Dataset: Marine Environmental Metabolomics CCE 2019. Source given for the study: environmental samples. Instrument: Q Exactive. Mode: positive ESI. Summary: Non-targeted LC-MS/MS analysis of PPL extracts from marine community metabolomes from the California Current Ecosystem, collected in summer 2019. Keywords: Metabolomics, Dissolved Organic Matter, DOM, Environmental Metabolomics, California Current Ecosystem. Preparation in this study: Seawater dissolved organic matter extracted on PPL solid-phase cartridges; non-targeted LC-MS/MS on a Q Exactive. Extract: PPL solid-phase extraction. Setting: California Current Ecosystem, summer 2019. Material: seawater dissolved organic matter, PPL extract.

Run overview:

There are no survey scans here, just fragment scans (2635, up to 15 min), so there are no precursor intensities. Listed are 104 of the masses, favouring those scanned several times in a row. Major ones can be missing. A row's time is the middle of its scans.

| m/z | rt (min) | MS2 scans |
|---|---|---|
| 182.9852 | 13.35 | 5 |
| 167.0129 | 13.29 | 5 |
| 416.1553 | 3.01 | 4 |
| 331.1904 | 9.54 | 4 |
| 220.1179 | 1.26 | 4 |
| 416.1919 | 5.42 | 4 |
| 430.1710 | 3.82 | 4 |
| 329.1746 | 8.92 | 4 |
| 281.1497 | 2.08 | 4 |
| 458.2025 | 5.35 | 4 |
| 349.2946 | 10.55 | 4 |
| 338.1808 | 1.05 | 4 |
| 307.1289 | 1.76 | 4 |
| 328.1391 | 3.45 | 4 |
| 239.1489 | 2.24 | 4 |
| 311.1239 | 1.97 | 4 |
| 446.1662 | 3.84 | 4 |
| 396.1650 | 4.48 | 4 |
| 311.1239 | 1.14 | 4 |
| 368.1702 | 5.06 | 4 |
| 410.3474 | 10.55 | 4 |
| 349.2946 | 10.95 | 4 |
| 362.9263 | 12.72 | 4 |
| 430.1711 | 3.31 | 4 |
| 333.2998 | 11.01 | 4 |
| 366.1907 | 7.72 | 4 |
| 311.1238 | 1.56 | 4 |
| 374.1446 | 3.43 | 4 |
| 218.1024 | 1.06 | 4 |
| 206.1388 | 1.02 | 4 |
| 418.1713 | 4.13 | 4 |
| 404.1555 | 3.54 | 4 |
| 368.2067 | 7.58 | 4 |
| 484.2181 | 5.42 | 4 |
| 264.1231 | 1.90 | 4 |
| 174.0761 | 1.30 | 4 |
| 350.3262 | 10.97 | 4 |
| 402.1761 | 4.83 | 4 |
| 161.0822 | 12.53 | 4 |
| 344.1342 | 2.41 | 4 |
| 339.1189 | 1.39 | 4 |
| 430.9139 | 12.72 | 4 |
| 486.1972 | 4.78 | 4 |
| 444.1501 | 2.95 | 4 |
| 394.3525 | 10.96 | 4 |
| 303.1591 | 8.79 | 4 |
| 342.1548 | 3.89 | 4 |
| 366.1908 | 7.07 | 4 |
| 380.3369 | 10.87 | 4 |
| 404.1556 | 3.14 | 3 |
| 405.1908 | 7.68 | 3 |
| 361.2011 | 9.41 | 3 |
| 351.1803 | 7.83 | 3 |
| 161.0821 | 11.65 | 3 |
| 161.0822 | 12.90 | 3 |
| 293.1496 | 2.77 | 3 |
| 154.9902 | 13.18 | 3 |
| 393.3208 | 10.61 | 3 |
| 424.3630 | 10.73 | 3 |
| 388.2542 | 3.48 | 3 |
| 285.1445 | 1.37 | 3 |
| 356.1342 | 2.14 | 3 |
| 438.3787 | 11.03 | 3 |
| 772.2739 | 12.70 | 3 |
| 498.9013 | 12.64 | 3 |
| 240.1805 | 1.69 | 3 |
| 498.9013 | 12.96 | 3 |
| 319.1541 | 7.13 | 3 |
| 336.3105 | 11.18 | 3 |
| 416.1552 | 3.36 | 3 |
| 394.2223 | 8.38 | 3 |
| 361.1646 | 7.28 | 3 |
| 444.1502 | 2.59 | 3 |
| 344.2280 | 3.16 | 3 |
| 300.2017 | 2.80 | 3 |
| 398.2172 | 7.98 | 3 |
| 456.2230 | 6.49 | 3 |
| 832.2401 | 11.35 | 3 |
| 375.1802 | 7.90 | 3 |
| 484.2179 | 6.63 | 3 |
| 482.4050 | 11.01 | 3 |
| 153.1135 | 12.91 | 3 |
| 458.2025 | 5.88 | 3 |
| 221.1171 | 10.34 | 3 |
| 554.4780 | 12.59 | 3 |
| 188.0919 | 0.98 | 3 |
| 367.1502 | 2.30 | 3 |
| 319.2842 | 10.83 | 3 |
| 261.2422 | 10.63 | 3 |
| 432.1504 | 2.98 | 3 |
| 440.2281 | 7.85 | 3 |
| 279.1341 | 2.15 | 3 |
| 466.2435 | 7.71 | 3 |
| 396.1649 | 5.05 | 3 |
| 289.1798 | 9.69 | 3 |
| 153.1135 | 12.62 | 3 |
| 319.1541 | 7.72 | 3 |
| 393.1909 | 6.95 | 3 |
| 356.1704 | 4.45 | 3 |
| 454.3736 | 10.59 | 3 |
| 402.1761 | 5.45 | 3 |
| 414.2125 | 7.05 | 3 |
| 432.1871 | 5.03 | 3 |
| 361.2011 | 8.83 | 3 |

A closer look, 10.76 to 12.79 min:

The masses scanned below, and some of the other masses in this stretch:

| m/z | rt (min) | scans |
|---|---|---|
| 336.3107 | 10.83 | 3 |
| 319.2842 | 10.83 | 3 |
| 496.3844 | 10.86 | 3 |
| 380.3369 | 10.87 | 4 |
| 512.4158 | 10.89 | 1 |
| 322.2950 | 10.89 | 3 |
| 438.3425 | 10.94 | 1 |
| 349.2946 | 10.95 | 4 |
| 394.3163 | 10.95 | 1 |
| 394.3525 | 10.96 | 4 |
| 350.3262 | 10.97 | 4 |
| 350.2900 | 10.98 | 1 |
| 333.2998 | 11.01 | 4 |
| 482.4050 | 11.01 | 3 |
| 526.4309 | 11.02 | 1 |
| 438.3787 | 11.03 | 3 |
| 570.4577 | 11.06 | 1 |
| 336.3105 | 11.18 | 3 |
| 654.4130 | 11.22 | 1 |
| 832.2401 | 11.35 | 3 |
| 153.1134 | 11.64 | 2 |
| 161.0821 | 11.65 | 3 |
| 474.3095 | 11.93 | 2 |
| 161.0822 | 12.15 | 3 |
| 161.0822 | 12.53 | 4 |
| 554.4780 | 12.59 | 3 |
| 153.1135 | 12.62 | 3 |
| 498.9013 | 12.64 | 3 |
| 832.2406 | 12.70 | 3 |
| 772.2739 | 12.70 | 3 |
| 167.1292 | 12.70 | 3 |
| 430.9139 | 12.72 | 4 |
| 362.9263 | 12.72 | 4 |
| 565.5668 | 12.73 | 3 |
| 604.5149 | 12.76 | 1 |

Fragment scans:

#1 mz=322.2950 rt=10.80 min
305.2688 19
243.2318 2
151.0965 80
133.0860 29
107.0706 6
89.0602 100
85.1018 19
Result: Tentatively 2-[2-(2-undecoxyethoxy)ethoxy]ethanol, CCCCCCCCCCCOCCOCCOCCO or a related isomer (C17H36O4, [M+NH4]+).
Peak formulas, by exact mass:
- 85.1018 = C6H13+
- 107.0706 = C4H11O3+
- 151.0965 = C6H15O4+ loss of C11H25N
- 305.2688 = C17H37O4+ loss of NH3

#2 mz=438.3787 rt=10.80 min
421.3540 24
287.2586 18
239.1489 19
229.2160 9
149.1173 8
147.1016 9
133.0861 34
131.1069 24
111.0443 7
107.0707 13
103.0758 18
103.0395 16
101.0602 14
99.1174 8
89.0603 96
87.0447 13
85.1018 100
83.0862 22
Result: C23H52NO6+; most likely C23H48O6 as [M+NH4]+. No structure assigned. Likely class: Organooxygen compounds.
Peak formulas, by exact mass:
- 83.0862 = C6H11+
- 85.1018 = C6H13+
- 87.0447 = C4H7O2+
- 99.1174 = C7H15+
- 101.0602 = C5H9O2+
- 103.0395 = C4H7O3+
- 103.0758 = C5H11O2+
- 107.0707 = C4H11O3+
- 111.0443 = C6H7O2+
- 131.1069 = C7H15O2+
- 147.1016 = C7H15O3+
- 149.1173 = C7H17O3+
- 239.1489 = C10H23O6+ loss of C13H29N
- 421.3540 = C23H49O6+ loss of NH3

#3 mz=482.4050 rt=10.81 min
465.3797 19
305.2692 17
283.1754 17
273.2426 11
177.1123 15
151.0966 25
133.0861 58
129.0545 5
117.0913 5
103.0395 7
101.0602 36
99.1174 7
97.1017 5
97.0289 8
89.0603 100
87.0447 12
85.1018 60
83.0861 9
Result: C25H56NO7+; most likely C25H52O7 as [M+NH4]+. No structure assigned.
Peak formulas, by exact mass:
- 83.0861 = C6H11+
- 85.1018 = C6H13+
- 87.0447 = C4H7O2+
- 97.0289 = C5H5O2+
- 97.1017 = C7H13+
- 99.1174 = C7H15+
- 101.0602 = C5H9O2+
- 103.0395 = C4H7O3+
- 117.0913 = C6H13O2+
- 129.0545 = C6H9O3+
- 151.0966 = C6H15O4+
- 283.1754 = C12H27O7+ loss of C13H29N
- 305.2692 = C17H37O4+ loss of C8H19NO3
- 465.3797 = C25H53O7+ loss of NH3

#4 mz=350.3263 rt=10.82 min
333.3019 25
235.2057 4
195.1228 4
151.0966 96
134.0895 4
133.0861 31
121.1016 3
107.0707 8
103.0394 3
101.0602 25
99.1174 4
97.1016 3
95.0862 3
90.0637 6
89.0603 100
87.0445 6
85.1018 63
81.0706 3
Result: Tentatively 2-[2-(2-tridecoxyethoxy)ethoxy]ethanol, CCCCCCCCCCCCCOCCOCCOCCO or a related isomer (C19H40O4, [M+NH4]+). Likely class: Organooxygen compounds.
Peak formulas, by exact mass:
- 85.1018 = C6H13+
- 87.0445 = C4H7O2+
- 101.0602 = C5H9O2+
- 107.0707 = C4H11O3+
- 151.0966 = C6H15O4+ loss of C13H29N
- 333.3019 = C19H41O4+ loss of NH3

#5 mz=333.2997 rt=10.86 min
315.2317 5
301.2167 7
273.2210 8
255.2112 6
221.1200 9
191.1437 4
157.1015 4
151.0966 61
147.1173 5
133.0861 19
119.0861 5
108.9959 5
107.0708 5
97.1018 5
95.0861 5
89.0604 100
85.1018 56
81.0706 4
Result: Elutes with scan 4, and together they fit one molecule, C19H40O4, as [M+NH4]+ there and [M+H]+ here. That would make the ion C19H41O4+.
Peak formulas, by exact mass:
- 85.1018 = C6H13+
- 95.0861 = C7H11+
- 97.1018 = C7H13+
- 107.0708 = C4H11O3+
- 119.0861 = C9H11+
- 147.1173 = C11H15+
- 151.0966 = C6H15O4+ loss of C13H26

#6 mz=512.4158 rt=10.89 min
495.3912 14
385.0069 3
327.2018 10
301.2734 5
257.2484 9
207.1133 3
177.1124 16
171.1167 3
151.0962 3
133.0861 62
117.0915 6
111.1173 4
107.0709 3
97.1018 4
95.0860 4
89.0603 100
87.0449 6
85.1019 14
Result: Level 3: related to the [M+NH4]+ ion of Polidocanol, CCCCCCCCCCCCOCCOCCOCCOCCOCCOCCOCCOCCOCCO, with -C4H8O2 (-88.0524 Da). Formula C26H54O8, [M+NH4]+. The link is tentative.
Peak formulas, by exact mass:
- 85.1019 = C6H13+
- 87.0449 = C4H7O2+
- 89.0603 = C4H9O2+
- 97.1018 = C7H13+
- 107.0709 = C4H11O3+
- 111.1173 = C8H15+
- 117.0915 = C6H13O2+
- 133.0861 = C6H13O3+
- 151.0962 = C6H15O4+
- 177.1124 = C8H17O4+
- 257.2484 = C16H33O2+
- 327.2018 = C14H31O8+ loss of C12H27N
- 495.3912 = C26H55O8+ loss of NH3

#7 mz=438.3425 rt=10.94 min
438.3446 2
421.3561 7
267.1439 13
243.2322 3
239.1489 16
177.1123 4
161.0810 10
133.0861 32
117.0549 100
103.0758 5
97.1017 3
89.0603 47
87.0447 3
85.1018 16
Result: C22H48NO7+; most likely C22H44O7 as [M+NH4]+. No structure assigned.
Candidates for C22H44O7 [M+NH4]+, with the chance of each:
- CCCCCCCCCCCOCCOCCOCCOCCOCC(=O)OC (in silico), p=0.17
- something else, p=0.83
Peak formulas, by exact mass:
- 85.1018 = C6H13+
- 89.0603 = C4H9O2+
- 103.0758 = C5H11O2+
- 117.0549 = C5H9O3+
- 133.0861 = C6H13O3+
- 161.0810 = C7H13O4+
- 177.1123 = C8H17O4+
- 239.1489 = C10H23O6+ loss of C12H25NO
- 267.1439 = C11H23O7+ loss of C11H25N
- 438.3446 = C22H48NO7+ (precursor)

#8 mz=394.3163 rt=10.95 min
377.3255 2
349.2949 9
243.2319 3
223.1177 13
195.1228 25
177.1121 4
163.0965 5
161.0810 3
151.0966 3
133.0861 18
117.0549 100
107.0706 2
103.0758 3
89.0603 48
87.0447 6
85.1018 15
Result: C20H44NO6+; most likely C20H40O6 as [M+NH4]+. No structure assigned.
Candidates for C20H40O6 [M+NH4]+, with the chance of each:
- CCCCCCCCCCCOCCOCCOCCOCC(=O)OC (in silico), p=0.12
- something else, p=0.88
Peak formulas, by exact mass:
- 85.1018 = C6H13+
- 87.0447 = C4H7O2+
- 89.0603 = C4H9O2+
- 117.0549 = C5H9O3+
- 133.0861 = C6H13O3+
- 163.0965 = C7H15O4+
- 195.1228 = C8H19O5+ loss of C12H25NO
- 223.1177 = C9H19O6+ loss of C11H25N
- 349.2949 = C19H41O5+ loss of CH3NO

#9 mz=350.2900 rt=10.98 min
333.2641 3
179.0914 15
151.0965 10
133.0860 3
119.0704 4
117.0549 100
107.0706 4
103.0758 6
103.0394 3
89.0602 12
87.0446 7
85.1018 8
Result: C18H40NO5+; most likely C18H36O5 as [M+NH4]+. No structure assigned.
Candidates for C18H36O5 [M+NH4]+, with the chance of each:
- CCCCCCCCCCCOCCOCCOCC(=O)OC (in silico), p=0.08
- CCCCCCCCCCCOCCOCCOCCOC=O (in silico), p=0.04
- something else, p=0.88
Peak formulas, by exact mass:
- 85.1018 = C6H13+
- 87.0446 = C4H7O2+
- 103.0758 = C5H11O2+
- 107.0706 = C4H11O3+
- 117.0549 = C5H9O3+
- 151.0965 = C6H15O4+ loss of C12H25NO
- 179.0914 = C7H15O5+ loss of C11H25N

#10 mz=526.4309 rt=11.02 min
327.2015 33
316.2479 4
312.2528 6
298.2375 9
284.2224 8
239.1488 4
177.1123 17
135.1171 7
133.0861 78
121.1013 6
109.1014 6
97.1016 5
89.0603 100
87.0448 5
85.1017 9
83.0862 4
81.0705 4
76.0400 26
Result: The ion is C27H60NO8+. Likely class: Organooxygen compounds.
Peak formulas, by exact mass:
- 81.0705 = C6H9+
- 83.0862 = C6H11+
- 85.1017 = C6H13+
- 87.0448 = C4H7O2+
- 97.1016 = C7H13+
- 109.1014 = C8H13+
- 121.1013 = C9H13+
- 135.1171 = C10H15+
- 284.2224 = C16H30NO3+
- 327.2015 = C14H31O8+ loss of C13H29N

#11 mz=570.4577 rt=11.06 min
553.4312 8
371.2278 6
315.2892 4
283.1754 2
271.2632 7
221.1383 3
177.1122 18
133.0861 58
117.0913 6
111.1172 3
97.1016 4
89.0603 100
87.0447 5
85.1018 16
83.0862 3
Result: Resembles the [M+NH4]+ spectrum of Polidocanol (CCCCCCCCCCCCOCCOCCOCCOCCOCCOCCOCCOCCOCCO, m/z 600.4681); the precursor differs by -CH2O. So [M+NH4]+ of C29H60O9. The link is tentative.
Peak formulas, by exact mass:
- 83.0862 = C6H11+
- 85.1018 = C6H13+
- 87.0447 = C4H7O2+
- 89.0603 = C4H9O2+
- 97.1016 = C7H13+
- 111.1172 = C8H15+
- 117.0913 = C6H13O2+
- 133.0861 = C6H13O3+
- 177.1122 = C8H17O4+
- 221.1383 = C10H21O5+
- 271.2632 = C17H35O2+
- 283.1754 = C12H27O7+
- 371.2278 = C16H35O9+ loss of C13H29N
- 553.4312 = C29H61O9+ loss of NH3

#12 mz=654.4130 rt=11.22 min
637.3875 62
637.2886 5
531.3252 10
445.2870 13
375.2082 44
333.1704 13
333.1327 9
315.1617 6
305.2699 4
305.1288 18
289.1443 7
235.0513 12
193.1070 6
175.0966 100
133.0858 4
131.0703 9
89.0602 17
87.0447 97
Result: Mass differences fit NH3 to 637.3875. Small ions: 89.0602 C4H9O2+, 87.0447 C4H7O2+. Candidate ion formulas, none certain: C37H56N3O7+ 0.23.

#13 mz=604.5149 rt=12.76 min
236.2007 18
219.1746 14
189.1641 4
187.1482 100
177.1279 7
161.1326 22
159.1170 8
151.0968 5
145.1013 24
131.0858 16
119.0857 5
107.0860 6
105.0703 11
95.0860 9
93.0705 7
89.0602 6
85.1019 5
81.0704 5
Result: Candidate ion formulas, none certain: C34H70NO7+ 0.89. The first would be C34H66O7 as [M+NH4]+. Under C34H70NO7+: fragment formulas: 236.2007 C15H26NO+, 219.1746 C15H23O+, 187.1482 C14H19+, 177.1279 C12H17O+, 161.1326 C12H17+, 159.1170 C12H15+, 151.0968 C6H15O4+, 145.1013 C11H13+, 131.0858 C10H11+, 119.0857 C9H11+, 107.0860 C8H11+, 105.0703 C8H9+, 95.0860 C7H11+, 93.0705 C7H9+, 85.1019 C6H13+, 81.0704 C6H9+.

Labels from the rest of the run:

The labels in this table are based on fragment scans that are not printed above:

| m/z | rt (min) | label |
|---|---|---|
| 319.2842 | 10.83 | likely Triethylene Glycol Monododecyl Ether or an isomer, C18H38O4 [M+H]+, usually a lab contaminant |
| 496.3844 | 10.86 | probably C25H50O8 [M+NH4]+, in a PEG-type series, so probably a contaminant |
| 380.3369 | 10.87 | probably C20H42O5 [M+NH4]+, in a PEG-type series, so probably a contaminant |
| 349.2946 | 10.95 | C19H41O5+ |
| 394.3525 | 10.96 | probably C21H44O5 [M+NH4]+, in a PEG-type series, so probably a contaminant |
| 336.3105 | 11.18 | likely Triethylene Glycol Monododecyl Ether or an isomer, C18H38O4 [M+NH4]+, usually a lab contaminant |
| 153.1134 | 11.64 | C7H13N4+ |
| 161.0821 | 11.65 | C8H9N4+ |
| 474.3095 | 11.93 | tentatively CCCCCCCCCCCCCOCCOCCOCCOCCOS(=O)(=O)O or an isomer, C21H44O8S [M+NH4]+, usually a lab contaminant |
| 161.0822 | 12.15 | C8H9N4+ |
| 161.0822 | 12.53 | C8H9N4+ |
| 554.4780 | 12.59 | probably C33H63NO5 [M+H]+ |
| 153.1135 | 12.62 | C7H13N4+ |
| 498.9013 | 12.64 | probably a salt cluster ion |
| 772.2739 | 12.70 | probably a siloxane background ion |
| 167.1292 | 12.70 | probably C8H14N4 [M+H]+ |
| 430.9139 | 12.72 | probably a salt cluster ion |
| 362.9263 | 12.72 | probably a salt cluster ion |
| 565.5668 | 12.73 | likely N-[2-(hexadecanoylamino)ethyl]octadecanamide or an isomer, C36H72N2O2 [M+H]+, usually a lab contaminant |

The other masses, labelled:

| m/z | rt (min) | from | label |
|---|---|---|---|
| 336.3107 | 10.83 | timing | probably [M+NH4]+ of the molecule that gives 319.2842 (likely Triethylene Glycol Monododecyl Ether or an isomer), usually a lab contaminant |
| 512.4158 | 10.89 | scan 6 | probably C26H54O8 [M+NH4]+, in a PEG-type series, so probably a contaminant |
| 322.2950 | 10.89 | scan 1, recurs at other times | tentatively 2-[2-(2-undecoxyethoxy)ethoxy]ethanol or an isomer, C17H36O4 [M+NH4]+, usually a lab contaminant (perhaps background, or a peak's tail) |
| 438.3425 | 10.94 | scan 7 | probably C22H44O7 [M+NH4]+ |
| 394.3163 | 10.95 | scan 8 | probably C20H40O6 [M+NH4]+ |
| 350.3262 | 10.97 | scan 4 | tentatively 2-[2-(2-tridecoxyethoxy)ethoxy]ethanol or an isomer, C19H40O4 [M+NH4]+, usually a lab contaminant |
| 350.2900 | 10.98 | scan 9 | probably C18H36O5 [M+NH4]+ |
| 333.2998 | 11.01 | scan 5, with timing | probably [M+H]+ of the molecule that gives 350.3262 (tentatively 2-[2-(2-tridecoxyethoxy)ethoxy]ethanol or an isomer), usually a lab contaminant |
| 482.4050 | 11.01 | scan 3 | probably C25H52O7 [M+NH4]+, in a PEG-type series, so probably a contaminant |
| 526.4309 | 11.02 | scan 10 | C27H60NO8+, in a PEG-type series, so probably a contaminant |
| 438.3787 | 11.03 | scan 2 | probably C23H48O6 [M+NH4]+, in a PEG-type series, so probably a contaminant |
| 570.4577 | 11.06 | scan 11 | probably C29H60O9 [M+NH4]+, in a PEG-type series, so probably a contaminant |
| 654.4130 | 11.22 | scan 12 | unknown |
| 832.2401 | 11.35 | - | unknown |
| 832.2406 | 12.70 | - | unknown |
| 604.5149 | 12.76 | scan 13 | unknown |

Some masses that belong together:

- At 10.83 min, 2 masses probably come from one molecule, likely Triethylene Glycol Monododecyl Ether or an isomer (C18H38O4), usually a lab contaminant: 319.2842 [M+H]+ and 336.3107 [M+NH4]+.
- At 10.97 min, 2 masses probably come from one molecule, tentatively 2-[2-(2-tridecoxyethoxy)ethoxy]ethanol or an isomer (C19H40O4), usually a lab contaminant: 350.3262 [M+NH4]+ and 333.2998 [M+H]+.